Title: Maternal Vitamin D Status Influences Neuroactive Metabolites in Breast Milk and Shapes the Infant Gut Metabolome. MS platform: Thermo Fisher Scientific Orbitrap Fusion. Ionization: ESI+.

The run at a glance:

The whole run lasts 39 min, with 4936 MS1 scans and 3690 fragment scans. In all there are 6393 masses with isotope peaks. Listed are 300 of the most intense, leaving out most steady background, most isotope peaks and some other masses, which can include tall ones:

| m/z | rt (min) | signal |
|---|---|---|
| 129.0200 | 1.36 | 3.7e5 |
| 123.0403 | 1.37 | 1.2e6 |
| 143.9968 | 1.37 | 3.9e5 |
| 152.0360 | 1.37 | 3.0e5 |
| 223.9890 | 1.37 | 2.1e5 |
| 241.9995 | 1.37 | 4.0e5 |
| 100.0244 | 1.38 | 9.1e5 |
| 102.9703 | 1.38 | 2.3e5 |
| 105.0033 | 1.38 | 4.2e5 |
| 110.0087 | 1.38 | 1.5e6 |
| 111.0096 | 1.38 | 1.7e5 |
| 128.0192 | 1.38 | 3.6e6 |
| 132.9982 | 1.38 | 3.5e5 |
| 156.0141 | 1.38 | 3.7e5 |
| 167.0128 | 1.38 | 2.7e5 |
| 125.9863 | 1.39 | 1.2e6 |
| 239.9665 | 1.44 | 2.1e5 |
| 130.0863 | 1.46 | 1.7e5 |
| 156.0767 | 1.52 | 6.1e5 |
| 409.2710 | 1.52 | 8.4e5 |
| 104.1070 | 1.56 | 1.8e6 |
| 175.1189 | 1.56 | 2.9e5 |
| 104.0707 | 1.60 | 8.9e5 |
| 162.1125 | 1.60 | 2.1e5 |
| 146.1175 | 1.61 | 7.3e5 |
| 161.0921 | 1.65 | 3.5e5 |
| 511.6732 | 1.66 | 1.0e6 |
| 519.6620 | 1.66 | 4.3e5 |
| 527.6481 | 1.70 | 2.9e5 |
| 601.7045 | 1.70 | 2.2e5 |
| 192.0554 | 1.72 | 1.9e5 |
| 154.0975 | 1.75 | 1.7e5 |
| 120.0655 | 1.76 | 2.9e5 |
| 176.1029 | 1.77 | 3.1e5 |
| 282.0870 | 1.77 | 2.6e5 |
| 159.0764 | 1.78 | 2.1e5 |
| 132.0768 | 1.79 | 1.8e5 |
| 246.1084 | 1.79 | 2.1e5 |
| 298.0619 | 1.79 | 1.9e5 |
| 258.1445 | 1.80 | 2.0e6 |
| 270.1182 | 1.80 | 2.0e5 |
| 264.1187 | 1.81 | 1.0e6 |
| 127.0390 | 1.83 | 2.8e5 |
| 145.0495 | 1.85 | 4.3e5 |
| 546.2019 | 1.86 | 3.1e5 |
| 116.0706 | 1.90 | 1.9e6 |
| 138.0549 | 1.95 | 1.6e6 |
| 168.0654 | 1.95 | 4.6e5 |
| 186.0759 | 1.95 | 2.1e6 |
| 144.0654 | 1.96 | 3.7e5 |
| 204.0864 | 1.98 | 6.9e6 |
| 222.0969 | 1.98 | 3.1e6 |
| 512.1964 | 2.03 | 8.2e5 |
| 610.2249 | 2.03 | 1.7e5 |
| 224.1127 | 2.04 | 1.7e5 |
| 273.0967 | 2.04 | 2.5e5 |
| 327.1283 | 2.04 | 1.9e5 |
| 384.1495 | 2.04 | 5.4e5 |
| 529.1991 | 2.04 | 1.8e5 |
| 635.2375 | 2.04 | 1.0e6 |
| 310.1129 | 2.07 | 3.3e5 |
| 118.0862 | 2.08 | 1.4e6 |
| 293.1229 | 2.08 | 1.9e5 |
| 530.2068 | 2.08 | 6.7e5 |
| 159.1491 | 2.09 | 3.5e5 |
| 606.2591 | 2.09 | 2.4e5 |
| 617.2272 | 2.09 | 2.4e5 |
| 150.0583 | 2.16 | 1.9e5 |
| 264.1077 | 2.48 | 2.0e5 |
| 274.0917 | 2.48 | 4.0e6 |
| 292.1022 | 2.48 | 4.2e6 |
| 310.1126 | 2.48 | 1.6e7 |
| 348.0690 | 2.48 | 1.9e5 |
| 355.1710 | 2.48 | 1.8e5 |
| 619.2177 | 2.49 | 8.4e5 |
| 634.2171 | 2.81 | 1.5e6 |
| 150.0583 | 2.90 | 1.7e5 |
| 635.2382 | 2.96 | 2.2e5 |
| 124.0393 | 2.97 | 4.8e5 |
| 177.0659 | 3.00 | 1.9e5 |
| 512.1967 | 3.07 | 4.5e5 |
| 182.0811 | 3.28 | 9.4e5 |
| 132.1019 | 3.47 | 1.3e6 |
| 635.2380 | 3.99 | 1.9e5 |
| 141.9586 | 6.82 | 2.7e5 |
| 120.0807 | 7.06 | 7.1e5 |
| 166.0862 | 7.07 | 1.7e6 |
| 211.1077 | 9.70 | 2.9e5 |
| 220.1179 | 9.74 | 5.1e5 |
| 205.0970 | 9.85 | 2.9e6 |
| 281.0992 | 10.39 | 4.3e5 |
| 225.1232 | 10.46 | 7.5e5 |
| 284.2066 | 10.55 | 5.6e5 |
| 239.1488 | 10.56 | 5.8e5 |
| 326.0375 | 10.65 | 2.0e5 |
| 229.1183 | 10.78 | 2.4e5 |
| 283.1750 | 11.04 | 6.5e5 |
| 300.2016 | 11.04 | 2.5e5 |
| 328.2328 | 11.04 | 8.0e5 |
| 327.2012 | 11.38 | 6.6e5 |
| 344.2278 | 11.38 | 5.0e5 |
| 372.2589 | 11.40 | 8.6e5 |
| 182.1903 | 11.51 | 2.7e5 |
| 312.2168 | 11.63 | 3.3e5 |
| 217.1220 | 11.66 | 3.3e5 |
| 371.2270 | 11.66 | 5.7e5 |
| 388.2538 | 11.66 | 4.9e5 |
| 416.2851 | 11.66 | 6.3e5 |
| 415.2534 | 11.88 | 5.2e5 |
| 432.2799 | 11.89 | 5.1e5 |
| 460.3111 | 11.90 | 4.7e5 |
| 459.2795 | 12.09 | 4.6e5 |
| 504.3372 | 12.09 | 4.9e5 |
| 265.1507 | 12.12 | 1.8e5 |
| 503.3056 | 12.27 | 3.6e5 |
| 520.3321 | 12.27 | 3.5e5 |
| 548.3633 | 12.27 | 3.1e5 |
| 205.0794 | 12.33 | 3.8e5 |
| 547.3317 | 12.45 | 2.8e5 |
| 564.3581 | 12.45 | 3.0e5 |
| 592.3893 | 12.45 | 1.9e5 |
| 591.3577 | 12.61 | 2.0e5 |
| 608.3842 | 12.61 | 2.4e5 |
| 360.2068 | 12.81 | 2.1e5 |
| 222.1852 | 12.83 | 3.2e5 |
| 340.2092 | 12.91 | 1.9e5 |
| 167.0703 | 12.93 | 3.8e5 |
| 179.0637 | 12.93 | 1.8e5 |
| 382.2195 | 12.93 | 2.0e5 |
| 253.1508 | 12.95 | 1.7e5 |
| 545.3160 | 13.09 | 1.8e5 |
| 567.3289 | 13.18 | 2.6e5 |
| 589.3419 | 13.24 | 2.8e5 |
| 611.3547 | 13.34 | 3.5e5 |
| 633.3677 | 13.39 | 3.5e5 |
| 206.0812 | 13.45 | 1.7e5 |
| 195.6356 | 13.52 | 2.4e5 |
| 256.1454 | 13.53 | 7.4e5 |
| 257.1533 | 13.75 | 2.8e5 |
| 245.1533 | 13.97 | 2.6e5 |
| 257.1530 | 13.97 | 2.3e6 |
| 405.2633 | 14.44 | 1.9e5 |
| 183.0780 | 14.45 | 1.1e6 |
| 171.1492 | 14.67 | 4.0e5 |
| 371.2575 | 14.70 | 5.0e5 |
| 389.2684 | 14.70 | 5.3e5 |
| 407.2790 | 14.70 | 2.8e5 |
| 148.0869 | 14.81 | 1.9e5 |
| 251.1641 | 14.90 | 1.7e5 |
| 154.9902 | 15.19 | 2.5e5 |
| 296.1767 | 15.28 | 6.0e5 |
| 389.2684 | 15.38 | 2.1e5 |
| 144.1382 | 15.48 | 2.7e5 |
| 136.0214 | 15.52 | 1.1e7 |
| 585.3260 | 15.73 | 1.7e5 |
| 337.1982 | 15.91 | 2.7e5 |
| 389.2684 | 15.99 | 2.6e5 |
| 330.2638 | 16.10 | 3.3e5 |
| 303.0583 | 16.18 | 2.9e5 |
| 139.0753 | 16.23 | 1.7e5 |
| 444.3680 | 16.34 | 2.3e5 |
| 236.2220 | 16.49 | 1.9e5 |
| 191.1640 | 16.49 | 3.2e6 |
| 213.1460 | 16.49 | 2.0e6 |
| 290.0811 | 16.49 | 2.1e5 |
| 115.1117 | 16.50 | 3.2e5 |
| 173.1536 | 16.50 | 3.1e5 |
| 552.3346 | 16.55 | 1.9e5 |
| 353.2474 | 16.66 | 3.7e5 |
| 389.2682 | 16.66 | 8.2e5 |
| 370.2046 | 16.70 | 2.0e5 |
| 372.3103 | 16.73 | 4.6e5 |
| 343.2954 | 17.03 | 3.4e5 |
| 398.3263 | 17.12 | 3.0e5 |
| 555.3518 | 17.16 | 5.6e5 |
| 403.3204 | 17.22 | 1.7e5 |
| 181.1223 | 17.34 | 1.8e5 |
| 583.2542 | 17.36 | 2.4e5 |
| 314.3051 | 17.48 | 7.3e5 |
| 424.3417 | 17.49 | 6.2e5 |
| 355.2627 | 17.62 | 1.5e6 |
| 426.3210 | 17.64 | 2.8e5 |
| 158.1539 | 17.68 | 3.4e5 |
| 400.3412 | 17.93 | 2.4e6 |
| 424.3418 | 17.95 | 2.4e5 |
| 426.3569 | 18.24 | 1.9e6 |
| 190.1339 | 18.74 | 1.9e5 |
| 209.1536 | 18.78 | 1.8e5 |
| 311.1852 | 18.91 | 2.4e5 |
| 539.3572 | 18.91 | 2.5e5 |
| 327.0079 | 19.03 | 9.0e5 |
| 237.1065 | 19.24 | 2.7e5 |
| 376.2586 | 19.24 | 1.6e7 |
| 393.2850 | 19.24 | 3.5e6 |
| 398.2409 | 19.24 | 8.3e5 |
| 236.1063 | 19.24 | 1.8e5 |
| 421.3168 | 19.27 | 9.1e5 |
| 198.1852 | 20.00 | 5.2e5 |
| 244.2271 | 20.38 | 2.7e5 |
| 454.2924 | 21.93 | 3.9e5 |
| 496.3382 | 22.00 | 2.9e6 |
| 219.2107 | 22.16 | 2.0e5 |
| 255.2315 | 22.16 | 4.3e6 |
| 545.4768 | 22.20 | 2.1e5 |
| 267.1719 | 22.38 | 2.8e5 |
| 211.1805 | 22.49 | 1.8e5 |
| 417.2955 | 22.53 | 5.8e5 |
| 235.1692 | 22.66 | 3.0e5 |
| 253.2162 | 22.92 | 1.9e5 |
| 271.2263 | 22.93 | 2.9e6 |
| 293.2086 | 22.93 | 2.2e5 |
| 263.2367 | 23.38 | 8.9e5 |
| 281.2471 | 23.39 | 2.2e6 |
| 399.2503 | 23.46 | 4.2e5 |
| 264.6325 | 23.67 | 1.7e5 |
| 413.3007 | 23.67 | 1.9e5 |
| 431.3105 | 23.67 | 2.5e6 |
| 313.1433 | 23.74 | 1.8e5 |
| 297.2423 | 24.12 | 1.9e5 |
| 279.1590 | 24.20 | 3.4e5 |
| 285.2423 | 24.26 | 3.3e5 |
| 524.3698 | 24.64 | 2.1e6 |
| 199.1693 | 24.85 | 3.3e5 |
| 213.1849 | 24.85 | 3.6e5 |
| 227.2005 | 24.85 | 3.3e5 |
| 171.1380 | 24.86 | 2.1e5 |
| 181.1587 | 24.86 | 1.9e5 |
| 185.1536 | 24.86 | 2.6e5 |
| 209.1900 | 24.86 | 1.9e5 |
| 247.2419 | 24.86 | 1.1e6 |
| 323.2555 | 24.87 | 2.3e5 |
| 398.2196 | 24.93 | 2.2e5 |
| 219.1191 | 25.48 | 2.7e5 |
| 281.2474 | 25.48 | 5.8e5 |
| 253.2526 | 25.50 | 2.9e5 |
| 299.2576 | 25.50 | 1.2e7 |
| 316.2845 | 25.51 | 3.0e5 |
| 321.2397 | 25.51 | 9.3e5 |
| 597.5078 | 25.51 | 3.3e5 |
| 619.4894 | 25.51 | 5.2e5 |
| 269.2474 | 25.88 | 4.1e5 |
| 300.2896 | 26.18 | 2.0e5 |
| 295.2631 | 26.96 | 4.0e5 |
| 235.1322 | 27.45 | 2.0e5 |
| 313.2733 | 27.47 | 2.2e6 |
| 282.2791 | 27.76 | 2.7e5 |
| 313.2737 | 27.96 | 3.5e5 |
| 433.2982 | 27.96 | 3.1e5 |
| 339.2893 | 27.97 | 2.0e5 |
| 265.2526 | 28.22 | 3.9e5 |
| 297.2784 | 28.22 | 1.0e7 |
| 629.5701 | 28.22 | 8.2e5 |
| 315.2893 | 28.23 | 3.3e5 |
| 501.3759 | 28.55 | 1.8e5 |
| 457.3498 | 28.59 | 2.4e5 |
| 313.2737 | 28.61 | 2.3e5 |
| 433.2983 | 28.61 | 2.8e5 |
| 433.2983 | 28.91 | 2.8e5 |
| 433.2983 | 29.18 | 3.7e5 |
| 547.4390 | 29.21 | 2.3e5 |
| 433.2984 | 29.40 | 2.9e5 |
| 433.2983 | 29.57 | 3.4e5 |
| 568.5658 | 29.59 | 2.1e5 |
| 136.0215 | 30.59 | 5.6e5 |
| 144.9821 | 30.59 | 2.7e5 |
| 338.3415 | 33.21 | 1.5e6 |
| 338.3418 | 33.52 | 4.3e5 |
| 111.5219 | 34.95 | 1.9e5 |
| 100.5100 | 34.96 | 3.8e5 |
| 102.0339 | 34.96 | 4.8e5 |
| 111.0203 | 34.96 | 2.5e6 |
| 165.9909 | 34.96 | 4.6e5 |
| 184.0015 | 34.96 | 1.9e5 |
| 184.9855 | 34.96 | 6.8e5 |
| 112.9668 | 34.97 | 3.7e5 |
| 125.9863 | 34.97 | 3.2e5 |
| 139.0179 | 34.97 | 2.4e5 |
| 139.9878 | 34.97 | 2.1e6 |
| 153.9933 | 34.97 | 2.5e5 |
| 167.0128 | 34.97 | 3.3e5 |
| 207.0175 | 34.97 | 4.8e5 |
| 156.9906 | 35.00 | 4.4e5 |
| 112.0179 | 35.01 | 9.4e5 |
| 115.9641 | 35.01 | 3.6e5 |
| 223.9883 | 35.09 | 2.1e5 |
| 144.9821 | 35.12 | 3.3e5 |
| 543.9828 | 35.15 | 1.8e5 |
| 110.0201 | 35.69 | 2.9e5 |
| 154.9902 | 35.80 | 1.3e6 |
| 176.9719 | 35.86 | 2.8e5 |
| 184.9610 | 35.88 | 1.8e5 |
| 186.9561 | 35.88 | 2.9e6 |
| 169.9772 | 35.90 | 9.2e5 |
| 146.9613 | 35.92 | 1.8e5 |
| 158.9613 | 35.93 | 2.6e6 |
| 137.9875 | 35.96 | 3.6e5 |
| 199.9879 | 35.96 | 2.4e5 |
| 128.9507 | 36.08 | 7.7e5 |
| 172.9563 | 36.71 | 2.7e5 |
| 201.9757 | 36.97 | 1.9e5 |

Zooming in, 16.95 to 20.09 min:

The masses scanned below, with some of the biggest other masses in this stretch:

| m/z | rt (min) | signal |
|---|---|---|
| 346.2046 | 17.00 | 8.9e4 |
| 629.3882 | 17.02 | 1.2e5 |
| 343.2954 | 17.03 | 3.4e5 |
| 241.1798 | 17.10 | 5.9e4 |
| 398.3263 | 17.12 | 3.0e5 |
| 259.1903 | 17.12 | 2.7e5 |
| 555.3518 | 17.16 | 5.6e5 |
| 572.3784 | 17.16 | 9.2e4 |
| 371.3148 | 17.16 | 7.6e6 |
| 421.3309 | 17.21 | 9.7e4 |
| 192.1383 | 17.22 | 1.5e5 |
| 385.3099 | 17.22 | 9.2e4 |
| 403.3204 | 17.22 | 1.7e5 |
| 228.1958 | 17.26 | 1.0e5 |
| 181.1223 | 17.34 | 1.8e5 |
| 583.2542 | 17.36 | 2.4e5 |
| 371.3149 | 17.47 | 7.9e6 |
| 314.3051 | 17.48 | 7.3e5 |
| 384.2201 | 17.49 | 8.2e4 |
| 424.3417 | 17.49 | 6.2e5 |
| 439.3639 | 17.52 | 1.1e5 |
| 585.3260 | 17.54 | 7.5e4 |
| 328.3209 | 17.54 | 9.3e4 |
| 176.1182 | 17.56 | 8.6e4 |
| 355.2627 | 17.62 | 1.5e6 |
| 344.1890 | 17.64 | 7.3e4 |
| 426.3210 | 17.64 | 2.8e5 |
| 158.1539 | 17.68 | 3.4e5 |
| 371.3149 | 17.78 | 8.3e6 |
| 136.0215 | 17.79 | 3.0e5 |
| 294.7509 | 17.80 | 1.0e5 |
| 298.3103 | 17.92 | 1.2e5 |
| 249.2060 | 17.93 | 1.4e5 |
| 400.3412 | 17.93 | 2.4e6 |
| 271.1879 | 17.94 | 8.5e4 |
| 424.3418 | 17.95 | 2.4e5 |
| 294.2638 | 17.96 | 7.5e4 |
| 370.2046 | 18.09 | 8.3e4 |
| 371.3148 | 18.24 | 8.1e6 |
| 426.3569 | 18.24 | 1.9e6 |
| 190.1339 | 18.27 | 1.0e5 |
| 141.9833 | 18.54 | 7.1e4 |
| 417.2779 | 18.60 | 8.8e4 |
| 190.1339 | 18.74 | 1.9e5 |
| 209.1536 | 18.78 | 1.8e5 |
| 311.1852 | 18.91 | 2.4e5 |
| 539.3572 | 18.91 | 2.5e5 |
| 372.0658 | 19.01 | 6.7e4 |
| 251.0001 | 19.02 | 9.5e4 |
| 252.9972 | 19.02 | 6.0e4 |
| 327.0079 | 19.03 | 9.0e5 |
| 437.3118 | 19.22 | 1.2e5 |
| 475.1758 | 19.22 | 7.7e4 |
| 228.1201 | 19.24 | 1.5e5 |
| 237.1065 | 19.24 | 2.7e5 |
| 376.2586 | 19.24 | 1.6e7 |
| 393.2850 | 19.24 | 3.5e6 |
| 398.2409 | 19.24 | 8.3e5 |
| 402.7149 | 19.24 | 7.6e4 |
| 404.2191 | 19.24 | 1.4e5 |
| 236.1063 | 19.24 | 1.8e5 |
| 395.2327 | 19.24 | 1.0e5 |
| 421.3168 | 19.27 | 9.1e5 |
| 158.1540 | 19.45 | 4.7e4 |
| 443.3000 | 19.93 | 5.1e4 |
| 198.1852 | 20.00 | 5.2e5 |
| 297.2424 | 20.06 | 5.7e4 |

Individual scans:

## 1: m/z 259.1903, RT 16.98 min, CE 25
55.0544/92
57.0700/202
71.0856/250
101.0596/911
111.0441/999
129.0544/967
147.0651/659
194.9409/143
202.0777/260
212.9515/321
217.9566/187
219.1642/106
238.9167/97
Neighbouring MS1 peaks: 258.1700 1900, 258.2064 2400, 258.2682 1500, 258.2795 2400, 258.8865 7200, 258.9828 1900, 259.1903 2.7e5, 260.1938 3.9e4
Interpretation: Likely formula C14H26O4 ([M+H]+, ion C14H27O4+). Estimated probability 0.98.
Ranked candidates for C14H26O4 [M+H]+: Mono(2-ethylhexyl) adipate, CCCCC(CC)COC(=O)CCCCC(=O)O (0.12); Diisobutyl adipate, CC(C)COC(=O)CCCCC(=O)OCC(C)C (0.06); dibutyladipate, CCCCOC(=O)CCCCC(=O)OCCCC (0.04); not listed (0.78)
Peaks: m/z 55.0544 C4H7+; m/z 57.0700 C4H9+; m/z 71.0856 C5H11+ loss of C9H16O4; m/z 101.0596 C5H9O2+ loss of C9H18O2; m/z 111.0441 C6H7O2+; m/z 129.0544 C6H9O3+ loss of C8H18O; m/z 147.0651 C6H11O4+ loss of C8H16

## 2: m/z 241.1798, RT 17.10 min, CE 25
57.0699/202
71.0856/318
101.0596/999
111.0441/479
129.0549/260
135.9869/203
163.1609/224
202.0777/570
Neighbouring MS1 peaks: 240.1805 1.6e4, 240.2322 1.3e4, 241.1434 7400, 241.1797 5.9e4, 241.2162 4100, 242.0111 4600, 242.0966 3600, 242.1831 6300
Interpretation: Ion formula C14H25O3+; adduct and structure open. Estimated probability 0.99.
Peaks: m/z 57.0699 C4H9+ loss of C10H16O3; m/z 71.0856 C5H11+ loss of C9H14O3; m/z 101.0596 C5H9O2+ loss of C9H16O; m/z 111.0441 C6H7O2+ loss of C8H18O; m/z 129.0549 C6H9O3+ loss of C8H16

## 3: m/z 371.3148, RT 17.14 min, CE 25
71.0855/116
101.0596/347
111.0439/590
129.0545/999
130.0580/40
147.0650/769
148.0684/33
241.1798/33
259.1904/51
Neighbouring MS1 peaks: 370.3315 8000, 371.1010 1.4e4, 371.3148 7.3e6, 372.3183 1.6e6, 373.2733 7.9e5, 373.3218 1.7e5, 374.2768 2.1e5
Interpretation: [M+H]+, C22H42O4, CCCCC(CC)COC(=O)CCCCC(=O)OCC(CC)CCCC, Di(2-ethylhexyl) adipate [level 2] No standard was run, so an isomer is possible.
Peaks: m/z 71.0855 C5H11+; m/z 101.0596 C5H9O2+; m/z 111.0439 C6H7O2+; m/z 129.0545 C6H9O3+; m/z 147.0650 C6H11O4+; m/z 241.1798 C14H25O3+ (*C(=O)CCCCC(=O)OCC(CC)CCCC); m/z 259.1904 C14H27O4+ (*OC(=O)CCCCC(=O)OCC(CC)CCCC)

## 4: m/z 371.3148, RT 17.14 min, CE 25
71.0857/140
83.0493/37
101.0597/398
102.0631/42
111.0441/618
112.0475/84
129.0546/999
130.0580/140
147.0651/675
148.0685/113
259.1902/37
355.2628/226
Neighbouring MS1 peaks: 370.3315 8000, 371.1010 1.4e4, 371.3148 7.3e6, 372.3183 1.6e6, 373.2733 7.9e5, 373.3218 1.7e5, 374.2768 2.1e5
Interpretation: Level 3: C22H42O4 | [M+H]+ | Di(2-ethylhexyl) adipate or isomer | CCCCC(CC)COC(=O)CCCCC(=O)OCC(CC)CCCC.
Peaks: m/z 71.0857 C5H11+; m/z 83.0493 C5H7O+; m/z 101.0597 C5H9O2+; m/z 111.0441 C6H7O2+; m/z 129.0546 C6H9O3+; m/z 147.0651 C6H11O4+; m/z 259.1902 C14H27O4+ loss of C8H16

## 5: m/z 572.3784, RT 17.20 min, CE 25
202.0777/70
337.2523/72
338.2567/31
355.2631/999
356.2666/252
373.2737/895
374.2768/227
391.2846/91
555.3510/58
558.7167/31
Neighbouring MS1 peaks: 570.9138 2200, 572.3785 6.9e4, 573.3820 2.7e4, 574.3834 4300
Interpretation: Ion formula C30H54NO9+; adduct and structure open. This ion alone may not settle the call. Some main peaks are unassigned, so the spectrum may be mixed.

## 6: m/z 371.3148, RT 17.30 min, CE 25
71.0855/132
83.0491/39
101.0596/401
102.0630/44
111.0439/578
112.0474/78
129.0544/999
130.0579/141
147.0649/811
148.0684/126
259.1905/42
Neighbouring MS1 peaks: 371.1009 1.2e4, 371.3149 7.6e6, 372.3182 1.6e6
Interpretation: [M+H]+ of C22H42O4. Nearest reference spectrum Di(2-ethylhexyl) adipate, CCCCC(CC)COC(=O)CCCCC(=O)OCC(CC)CCCC; the fit is partial, so an isomer is as likely.
Peaks: m/z 71.0855 C5H11+; m/z 83.0491 C5H7O+; m/z 101.0596 C5H9O2+; m/z 111.0439 C6H7O2+; m/z 129.0544 C6H9O3+; m/z 147.0649 C6H11O4+; m/z 259.1905 C14H27O4+ loss of C8H16

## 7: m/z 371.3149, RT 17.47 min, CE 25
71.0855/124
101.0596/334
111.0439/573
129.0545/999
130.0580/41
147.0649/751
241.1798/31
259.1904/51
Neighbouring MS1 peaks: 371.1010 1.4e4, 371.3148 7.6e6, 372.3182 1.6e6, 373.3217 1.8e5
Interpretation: Neutral formula C22H42O4 ([M+H]+); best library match Di(2-ethylhexyl) adipate, SMILES CCCCC(CC)COC(=O)CCCCC(=O)OCC(CC)CCCC.
Peaks: m/z 71.0855 C5H11+; m/z 101.0596 C5H9O2+; m/z 111.0439 C6H7O2+; m/z 129.0545 C6H9O3+; m/z 147.0649 C6H11O4+; m/z 241.1798 C14H25O3+ (*C(=O)CCCCC(=O)OCC(CC)CCCC); m/z 259.1904 C14H27O4+ (*OC(=O)CCCCC(=O)OCC(CC)CCCC)

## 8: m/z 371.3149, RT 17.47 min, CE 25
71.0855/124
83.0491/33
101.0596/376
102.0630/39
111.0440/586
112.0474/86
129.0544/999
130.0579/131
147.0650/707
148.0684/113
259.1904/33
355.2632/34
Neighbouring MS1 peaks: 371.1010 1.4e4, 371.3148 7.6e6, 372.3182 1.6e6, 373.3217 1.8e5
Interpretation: Level 2: Di(2-ethylhexyl) adipate | C22H42O4 | [M+H]+ | CCCCC(CC)COC(=O)CCCCC(=O)OCC(CC)CCCC.
Peaks: m/z 71.0855 C5H11+; m/z 83.0491 C5H7O+; m/z 101.0596 C5H9O2+; m/z 111.0440 C6H7O2+; m/z 129.0544 C6H9O3+; m/z 147.0650 C6H11O4+; m/z 259.1904 C14H27O4+ (*OC(=O)CCCCC(=O)OCC(CC)CCCC)

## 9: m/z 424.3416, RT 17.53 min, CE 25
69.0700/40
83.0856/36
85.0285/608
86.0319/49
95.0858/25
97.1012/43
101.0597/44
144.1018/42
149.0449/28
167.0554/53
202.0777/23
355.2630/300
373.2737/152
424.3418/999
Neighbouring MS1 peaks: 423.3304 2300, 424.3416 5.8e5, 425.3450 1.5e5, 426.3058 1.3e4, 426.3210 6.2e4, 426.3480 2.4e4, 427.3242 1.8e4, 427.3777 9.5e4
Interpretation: Fragments are those of a acylcarnitine. Mass fits CAR 18:2, C25H45NO4, as [M+H]+. The chain is known only by its carbons and double bonds.
Peaks: m/z 69.0700 C5H9+; m/z 83.0856 C6H11+; m/z 85.0285 C4H5O2+; m/z 95.0858 C7H11+; m/z 97.1012 C7H13+; m/z 101.0597 C5H9O2+; m/z 144.1018 C7H14NO2+; m/z 424.3418 C25H46NO4+ (precursor)

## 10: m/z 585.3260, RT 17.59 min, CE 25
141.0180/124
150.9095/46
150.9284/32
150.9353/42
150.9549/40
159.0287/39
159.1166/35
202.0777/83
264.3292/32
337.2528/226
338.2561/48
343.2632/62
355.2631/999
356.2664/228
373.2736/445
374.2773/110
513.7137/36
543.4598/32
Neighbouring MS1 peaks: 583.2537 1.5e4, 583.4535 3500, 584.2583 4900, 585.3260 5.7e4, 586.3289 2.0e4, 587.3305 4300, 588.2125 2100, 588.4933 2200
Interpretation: [M+H]+ of C30H48O11; probably Cholic acid glucuronide, CC(CCC(=O)O)C1CCC2C3C(O)CC4CC(OC5OC(C(=O)O)C(O)C(O)C5O)CCC4(C)C3CC(O)C12C or a near isomer. Estimated probability 0.71.
Peaks: m/z 141.0180 C6H5O4+; m/z 343.2632 C23H35O2+; m/z 355.2631 C24H35O2+; m/z 373.2736 C24H37O3+

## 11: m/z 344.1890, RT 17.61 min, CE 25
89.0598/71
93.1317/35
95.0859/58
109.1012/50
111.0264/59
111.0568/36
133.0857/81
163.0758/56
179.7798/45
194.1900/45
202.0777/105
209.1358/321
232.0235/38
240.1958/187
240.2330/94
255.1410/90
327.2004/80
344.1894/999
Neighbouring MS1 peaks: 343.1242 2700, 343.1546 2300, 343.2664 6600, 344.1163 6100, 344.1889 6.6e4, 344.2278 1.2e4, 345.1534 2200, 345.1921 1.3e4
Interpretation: By mass alone: 133.0857 C6H13O3+, 109.1012 C8H13+, 95.0859 C7H11+, 89.0598 C4H9O2+.

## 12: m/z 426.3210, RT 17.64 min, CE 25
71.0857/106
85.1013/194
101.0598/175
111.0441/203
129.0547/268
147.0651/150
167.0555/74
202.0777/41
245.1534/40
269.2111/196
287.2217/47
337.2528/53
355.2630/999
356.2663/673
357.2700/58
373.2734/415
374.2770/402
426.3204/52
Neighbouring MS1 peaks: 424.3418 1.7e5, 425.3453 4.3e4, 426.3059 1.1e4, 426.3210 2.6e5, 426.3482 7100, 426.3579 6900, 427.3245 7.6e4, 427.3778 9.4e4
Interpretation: Tentatively cholic acid, CC(CCC(=O)O)C1CCC2C3C(O)CC4CC(O)CCC4(C)C3CC(O)C12C or a related isomer (C24H40O5, [M+NH4]+). Estimated probability 0.62.
Ranked candidates for C24H40O5 [M+NH4]+: cholic acid, CC(CCC(=O)O)C1CCC2C3C(O)CC4CC(O)CCC4(C)C3CC(O)C12C (0.16); avicholic acid, CC(CCC(=O)O)C1C(O)CC2C3C(O)CC4CC(O)CCC4(C)C3CCC21C (0.14); 1,3,12-Trihydroxycholan-24-oic acid, CC(CCC(=O)O)C1CCC2C3CCC4CC(O)CC(O)C4(C)C3CC(O)C12C (0.10); CC(CCC(=O)O)C1CC(O)C2C3CCC4CC(O)CCC4(C)C3C(O)CC12C (0.07); 1beta,3alpha,7alpha-Trihydroxy-5beta-cholan-24-oic Acid, CC(CCC(=O)O)C1CCC2C3C(O)CC4CC(O)CC(O)C4(C)C3CCC12C (0.07); not listed (0.46)
Peaks: m/z 71.0857 C5H11+; m/z 85.1013 C6H13+; m/z 101.0598 C5H9O2+; m/z 111.0441 C6H7O2+; m/z 129.0547 C6H9O3+; m/z 147.0651 C6H11O4+; m/z 269.2111 C16H29O3+ loss of C8H15NO2; m/z 287.2217 C16H31O4+ loss of C8H13NO; m/z 337.2528 C24H33O+; m/z 355.2630 C24H35O2+; m/z 373.2734 C24H37O3+ loss of 2 H2O + NH3; m/z 426.3204 C24H44NO5+ (precursor)

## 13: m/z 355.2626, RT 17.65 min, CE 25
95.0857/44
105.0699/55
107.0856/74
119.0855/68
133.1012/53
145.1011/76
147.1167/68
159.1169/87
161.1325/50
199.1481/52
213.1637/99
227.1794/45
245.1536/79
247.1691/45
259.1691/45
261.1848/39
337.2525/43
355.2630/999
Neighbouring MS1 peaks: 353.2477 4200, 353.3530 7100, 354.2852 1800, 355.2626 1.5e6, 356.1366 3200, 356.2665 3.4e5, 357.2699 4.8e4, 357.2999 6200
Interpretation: Ion formula C24H35O2+; adduct and structure open. Estimated probability 1.00.
Peaks: m/z 95.0857 C7H11+; m/z 105.0699 C8H9+; m/z 107.0856 C8H11+; m/z 119.0855 C9H11+; m/z 133.1012 C10H13+; m/z 145.1011 C11H13+; m/z 147.1167 C11H15+; m/z 159.1169 C12H15+ loss of C12H20O2; m/z 161.1325 C12H17+ loss of C12H18O2; m/z 199.1481 C15H19+ loss of C9H16O2; m/z 213.1637 C16H21+ loss of C8H14O2; m/z 227.1794 C17H23+ loss of C7H12O2; m/z 245.1536 C16H21O2+ loss of C8H14; m/z 247.1691 C16H23O2+ loss of C8H12; m/z 259.1691 C17H23O2+ loss of C7H12; m/z 261.1848 C17H25O2+ loss of C7H10; m/z 337.2525 C24H33O+ loss of H2O; m/z 355.2630 C24H35O2+ (precursor)

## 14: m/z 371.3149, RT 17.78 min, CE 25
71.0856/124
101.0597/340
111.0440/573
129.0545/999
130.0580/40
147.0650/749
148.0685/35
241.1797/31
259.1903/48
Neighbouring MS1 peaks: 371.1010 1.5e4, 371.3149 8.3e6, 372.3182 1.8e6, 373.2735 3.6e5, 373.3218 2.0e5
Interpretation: Neutral formula C22H42O4 ([M+H]+); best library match Di(2-ethylhexyl) adipate, SMILES CCCCC(CC)COC(=O)CCCCC(=O)OCC(CC)CCCC.
Peaks: m/z 71.0856 C5H11+; m/z 101.0597 C5H9O2+; m/z 111.0440 C6H7O2+; m/z 129.0545 C6H9O3+; m/z 147.0650 C6H11O4+; m/z 241.1797 C14H25O3+ (*C(=O)CCCCC(=O)OCC(CC)CCCC); m/z 259.1903 C14H27O4+ (*OC(=O)CCCCC(=O)OCC(CC)CCCC)

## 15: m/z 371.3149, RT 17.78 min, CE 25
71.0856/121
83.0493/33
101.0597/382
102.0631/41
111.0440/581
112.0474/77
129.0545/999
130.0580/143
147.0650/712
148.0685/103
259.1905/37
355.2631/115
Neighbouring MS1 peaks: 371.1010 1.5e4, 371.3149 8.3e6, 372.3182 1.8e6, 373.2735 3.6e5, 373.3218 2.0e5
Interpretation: C22H42O4, [M+H]+: Di(2-ethylhexyl) adipate or an isomer (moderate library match). CCCCC(CC)COC(=O)CCCCC(=O)OCC(CC)CCCC.
Peaks: m/z 71.0856 C5H11+; m/z 83.0493 C5H7O+; m/z 101.0597 C5H9O2+; m/z 111.0440 C6H7O2+; m/z 129.0545 C6H9O3+; m/z 147.0650 C6H11O4+; m/z 259.1905 C14H27O4+ loss of C8H16

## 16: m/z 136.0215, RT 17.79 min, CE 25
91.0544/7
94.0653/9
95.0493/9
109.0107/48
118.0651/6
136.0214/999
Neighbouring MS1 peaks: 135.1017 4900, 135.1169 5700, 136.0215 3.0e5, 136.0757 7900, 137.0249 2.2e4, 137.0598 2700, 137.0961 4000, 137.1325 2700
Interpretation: Ion formula probably C7H6NS+. Estimated probability 0.86.
Peaks: m/z 109.0107 C6H5S+ loss of HCN; m/z 136.0214 C7H6NS+ (precursor)

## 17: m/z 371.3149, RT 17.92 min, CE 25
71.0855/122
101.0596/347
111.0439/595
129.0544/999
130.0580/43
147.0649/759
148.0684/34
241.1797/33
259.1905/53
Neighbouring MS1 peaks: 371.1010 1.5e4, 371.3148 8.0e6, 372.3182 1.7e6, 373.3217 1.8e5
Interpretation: Level 2: Di(2-ethylhexyl) adipate | C22H42O4 | [M+H]+ | CCCCC(CC)COC(=O)CCCCC(=O)OCC(CC)CCCC.
Peaks: m/z 71.0855 C5H11+; m/z 101.0596 C5H9O2+; m/z 111.0439 C6H7O2+; m/z 129.0544 C6H9O3+; m/z 147.0649 C6H11O4+; m/z 241.1797 C14H25O3+ (*C(=O)CCCCC(=O)OCC(CC)CCCC); m/z 259.1905 C14H27O4+ (*OC(=O)CCCCC(=O)OCC(CC)CCCC)

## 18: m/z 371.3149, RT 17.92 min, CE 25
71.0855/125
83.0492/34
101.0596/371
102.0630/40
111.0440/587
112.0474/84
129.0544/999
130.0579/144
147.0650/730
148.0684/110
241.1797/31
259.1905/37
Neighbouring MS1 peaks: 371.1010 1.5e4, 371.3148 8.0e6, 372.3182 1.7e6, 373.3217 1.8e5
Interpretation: Di(2-ethylhexyl) adipate, C22H42O4, [M+H]+, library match (level 2). SMILES C(CCC)C(CC)COC(=O)CCCCC(=O)OCC(CC)CCCC.
Peaks: m/z 71.0855 C5H11+; m/z 83.0492 C5H7O+; m/z 101.0596 C5H9O2+; m/z 111.0440 C6H7O2+; m/z 129.0544 C6H9O3+; m/z 147.0650 C6H11O4+; m/z 241.1797 C14H25O3+ (*C(=O)CCCCC(=O)OCC(CC)CCCC); m/z 259.1905 C14H27O4+ (*OC(=O)CCCCC(=O)OCC(CC)CCCC)

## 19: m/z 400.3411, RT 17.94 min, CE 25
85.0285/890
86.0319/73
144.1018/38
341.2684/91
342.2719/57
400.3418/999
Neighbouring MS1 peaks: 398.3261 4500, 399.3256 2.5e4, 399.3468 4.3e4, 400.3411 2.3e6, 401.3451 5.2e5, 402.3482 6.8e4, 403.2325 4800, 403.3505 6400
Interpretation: Fragments are those of a acylcarnitine. Mass fits CAR 16:0, C23H45NO4, as [M+H]+.
Peaks: m/z 85.0285 C4H5O2+; m/z 144.1018 C7H14NO2+; m/z 341.2684 C20H37O4+ loss of C3H9N; m/z 400.3418 C23H46NO4+ (precursor)

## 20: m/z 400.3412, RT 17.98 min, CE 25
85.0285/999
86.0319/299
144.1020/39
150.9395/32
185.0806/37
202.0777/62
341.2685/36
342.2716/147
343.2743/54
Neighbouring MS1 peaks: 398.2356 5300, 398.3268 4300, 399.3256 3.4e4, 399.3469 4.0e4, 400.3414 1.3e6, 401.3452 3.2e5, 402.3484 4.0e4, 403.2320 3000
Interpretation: Level 3: CAR 16:0 | C23H45NO4 | [M+H]+. The spectrum gives chain length, not branching or attachment site.
Peaks: m/z 85.0285 C4H5O2+

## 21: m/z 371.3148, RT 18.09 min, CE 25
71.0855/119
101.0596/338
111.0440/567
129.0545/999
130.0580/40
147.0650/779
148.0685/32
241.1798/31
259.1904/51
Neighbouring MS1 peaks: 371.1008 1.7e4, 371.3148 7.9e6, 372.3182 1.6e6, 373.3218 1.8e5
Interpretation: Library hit: Di(2-ethylhexyl) adipate; C22H42O4; [M+H]+; CCCCC(CC)COC(=O)CCCCC(=O)OCC(CC)CCCC.
Peaks: m/z 71.0855 C5H11+; m/z 101.0596 C5H9O2+; m/z 111.0440 C6H7O2+; m/z 129.0545 C6H9O3+; m/z 147.0650 C6H11O4+; m/z 241.1798 C14H25O3+ (*C(=O)CCCCC(=O)OCC(CC)CCCC); m/z 259.1904 C14H27O4+ (*OC(=O)CCCCC(=O)OCC(CC)CCCC)

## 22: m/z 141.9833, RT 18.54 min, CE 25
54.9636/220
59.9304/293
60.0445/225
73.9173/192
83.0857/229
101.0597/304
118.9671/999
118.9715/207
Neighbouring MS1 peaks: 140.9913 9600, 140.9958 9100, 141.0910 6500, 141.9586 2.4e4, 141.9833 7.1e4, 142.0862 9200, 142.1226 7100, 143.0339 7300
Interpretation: Likely inorganic or metal-containing ion. Estimated probability 0.80.

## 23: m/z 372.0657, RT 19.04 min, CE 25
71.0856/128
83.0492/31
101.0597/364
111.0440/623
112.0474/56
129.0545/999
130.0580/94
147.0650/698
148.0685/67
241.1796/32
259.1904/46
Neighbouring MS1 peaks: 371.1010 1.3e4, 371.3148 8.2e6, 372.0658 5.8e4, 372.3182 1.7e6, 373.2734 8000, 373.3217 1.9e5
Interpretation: By mass alone: 129.0545 C6H9O3+, 111.0440 C6H7O2+, 101.0597 C5H9O2+, 71.0856 C5H11+. The spectrum may be mixed.

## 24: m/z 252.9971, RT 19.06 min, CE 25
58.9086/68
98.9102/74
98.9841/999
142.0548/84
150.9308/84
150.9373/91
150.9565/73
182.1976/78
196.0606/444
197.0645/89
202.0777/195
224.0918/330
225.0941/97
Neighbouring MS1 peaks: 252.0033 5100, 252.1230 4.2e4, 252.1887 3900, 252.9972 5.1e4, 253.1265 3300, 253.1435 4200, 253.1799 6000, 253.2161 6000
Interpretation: [M+H]+ of C6H13Cl2O4P; best candidate, uncertain: Bis-(1-chloro-2-propyl) phosphate, CC(CCl)OP(=O)(O)OC(C)CCl. What was isolated is the M+2 isotope of that ion. Estimated probability 0.51.

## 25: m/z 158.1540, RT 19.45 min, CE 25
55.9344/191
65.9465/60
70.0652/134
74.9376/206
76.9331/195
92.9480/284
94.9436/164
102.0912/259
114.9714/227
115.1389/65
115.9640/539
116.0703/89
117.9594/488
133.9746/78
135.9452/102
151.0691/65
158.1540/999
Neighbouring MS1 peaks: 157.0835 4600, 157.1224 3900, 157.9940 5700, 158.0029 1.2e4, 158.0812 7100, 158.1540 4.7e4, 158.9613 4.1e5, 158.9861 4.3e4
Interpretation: Ion formula probably C9H20NO+. The call may need more than this one scan. Some main peaks are unassigned, so the spectrum may be mixed.

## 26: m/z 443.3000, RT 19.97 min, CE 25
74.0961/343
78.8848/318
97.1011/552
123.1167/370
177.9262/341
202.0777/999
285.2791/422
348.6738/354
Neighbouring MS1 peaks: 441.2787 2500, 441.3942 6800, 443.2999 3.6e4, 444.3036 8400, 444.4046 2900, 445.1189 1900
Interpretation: Ion formula probably C24H43O7+.

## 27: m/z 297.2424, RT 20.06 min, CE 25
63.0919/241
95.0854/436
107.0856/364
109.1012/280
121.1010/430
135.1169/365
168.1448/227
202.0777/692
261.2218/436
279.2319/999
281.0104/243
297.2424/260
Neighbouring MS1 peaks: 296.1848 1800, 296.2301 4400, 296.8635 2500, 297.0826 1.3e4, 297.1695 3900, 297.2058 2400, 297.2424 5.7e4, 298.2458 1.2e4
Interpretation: Likely formula C18H32O3 ([M+H]+, ion C18H33O3+). Estimated probability 0.70.
Peaks: m/z 95.0854 C7H11+; m/z 107.0856 C8H11+ loss of C10H22O3; m/z 109.1012 C8H13+ loss of C10H20O3; m/z 121.1010 C9H13+ loss of C9H20O3; m/z 135.1169 C10H15+ loss of C8H18O3; m/z 261.2218 C18H29O+ loss of 2 H2O; m/z 279.2319 C18H31O2+ loss of H2O; m/z 297.2424 C18H33O3+ (precursor)

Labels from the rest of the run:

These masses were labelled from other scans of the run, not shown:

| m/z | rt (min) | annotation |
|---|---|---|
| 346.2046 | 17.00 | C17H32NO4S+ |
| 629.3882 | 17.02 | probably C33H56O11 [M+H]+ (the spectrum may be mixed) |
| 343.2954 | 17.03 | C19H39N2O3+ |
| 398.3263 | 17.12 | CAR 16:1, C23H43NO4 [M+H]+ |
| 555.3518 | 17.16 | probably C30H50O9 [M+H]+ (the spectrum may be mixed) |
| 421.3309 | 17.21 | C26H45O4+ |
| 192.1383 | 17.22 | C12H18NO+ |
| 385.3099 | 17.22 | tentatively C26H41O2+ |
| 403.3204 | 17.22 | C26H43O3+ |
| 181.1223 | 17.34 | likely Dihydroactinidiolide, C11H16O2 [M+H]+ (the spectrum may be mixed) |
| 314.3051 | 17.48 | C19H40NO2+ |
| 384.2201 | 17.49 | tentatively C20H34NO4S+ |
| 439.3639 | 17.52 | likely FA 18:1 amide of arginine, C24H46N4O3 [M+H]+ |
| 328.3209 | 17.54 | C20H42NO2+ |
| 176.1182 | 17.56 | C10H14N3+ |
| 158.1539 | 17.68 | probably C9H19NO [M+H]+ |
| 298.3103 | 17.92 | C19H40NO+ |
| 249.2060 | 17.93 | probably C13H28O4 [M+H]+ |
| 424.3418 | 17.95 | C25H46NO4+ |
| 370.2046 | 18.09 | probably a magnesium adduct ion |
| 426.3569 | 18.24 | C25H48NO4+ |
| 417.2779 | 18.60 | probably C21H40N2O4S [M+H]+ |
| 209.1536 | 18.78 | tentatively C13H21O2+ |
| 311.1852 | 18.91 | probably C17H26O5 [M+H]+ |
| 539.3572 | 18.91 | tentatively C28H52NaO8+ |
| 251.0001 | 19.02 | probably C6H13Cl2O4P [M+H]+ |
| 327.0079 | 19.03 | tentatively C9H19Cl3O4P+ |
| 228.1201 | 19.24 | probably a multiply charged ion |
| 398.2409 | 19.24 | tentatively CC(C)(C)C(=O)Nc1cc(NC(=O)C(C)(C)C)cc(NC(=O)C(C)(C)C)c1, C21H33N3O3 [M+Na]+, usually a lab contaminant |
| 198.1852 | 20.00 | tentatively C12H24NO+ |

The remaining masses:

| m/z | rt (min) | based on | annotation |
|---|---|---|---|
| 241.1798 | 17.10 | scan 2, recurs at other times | C14H25O3+ (perhaps background, or a peak's tail) |
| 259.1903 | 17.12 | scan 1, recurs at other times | probably C14H26O4 [M+H]+ (perhaps background, or a peak's tail) |
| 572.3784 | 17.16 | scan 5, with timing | probably [M+NH4]+ of the molecule that gives 555.3518 (C30H50O9) |
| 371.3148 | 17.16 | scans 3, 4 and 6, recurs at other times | putatively Di(2-ethylhexyl) adipate, C22H42O4 [M+H]+, usually a lab contaminant (perhaps background, or a peak's tail) |
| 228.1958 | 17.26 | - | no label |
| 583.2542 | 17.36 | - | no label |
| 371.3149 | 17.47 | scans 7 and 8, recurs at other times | putatively Di(2-ethylhexyl) adipate, C22H42O4 [M+H]+, usually a lab contaminant (perhaps background, or a peak's tail) |
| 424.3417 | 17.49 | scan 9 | CAR 18:2, C25H45NO4 [M+H]+ |
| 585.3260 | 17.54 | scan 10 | likely Cholic acid glucuronide or an isomer, C30H48O11 [M+H]+ |
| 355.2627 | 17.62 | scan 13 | C24H35O2+ |
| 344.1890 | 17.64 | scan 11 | no label |
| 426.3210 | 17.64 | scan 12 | tentatively cholic acid or an isomer, C24H40O5 [M+NH4]+ |
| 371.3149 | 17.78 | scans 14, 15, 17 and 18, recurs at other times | putatively Di(2-ethylhexyl) adipate, C22H42O4 [M+H]+, usually a lab contaminant (perhaps background, or a peak's tail) |
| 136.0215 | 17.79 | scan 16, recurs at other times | tentatively C7H6NS+ (perhaps background, or a peak's tail) |
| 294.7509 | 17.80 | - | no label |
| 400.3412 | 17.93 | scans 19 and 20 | CAR 16:0, C23H45NO4 [M+H]+ |
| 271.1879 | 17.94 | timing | probably [M+Na]+ of the molecule that gives 249.2060 (C13H28O4) |
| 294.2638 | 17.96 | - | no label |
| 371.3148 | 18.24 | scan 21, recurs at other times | putatively Di(2-ethylhexyl) adipate, C22H42O4 [M+H]+, usually a lab contaminant (perhaps background, or a peak's tail) |
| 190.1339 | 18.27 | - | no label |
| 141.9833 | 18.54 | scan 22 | probably an inorganic or metal-containing ion |
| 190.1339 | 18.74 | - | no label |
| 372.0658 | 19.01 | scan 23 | no label |
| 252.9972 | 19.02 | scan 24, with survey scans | probably an isotope peak of 251.0001 |
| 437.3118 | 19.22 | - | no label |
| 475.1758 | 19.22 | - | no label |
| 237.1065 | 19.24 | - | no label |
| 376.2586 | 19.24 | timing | probably [M+H]+ of the molecule that gives 398.2409 (C21H33N3O3), usually a lab contaminant |
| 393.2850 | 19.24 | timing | probably [M+NH4]+ of the molecule that gives 398.2409 (C21H33N3O3), usually a lab contaminant |
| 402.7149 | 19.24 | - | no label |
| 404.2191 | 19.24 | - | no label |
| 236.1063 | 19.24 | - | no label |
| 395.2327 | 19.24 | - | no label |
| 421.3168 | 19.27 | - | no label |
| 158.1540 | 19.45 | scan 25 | tentatively C9H20NO+ (the spectrum may be mixed) |
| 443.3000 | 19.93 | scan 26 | tentatively C24H43O7+ |
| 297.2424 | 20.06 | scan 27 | probably C18H32O3 [M+H]+ |

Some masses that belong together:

- At 17.16 min, 2 masses probably come from one molecule, C30H50O9: 555.3518 [M+H]+ and 572.3784 [M+NH4]+.
- At 17.93 min, 2 masses probably come from one molecule, C13H28O4: 249.2060 [M+H]+ and 271.1879 [M+Na]+.
- At 19.24 min, 3 masses probably come from one molecule, tentatively CC(C)(C)C(=O)Nc1cc(NC(=O)C(C)(C)C)cc(NC(=O)C(C)(C)C)c1 (C21H33N3O3), usually a lab contaminant: 398.2409 [M+Na]+, 376.2586 [M+H]+ and 393.2850 [M+NH4]+.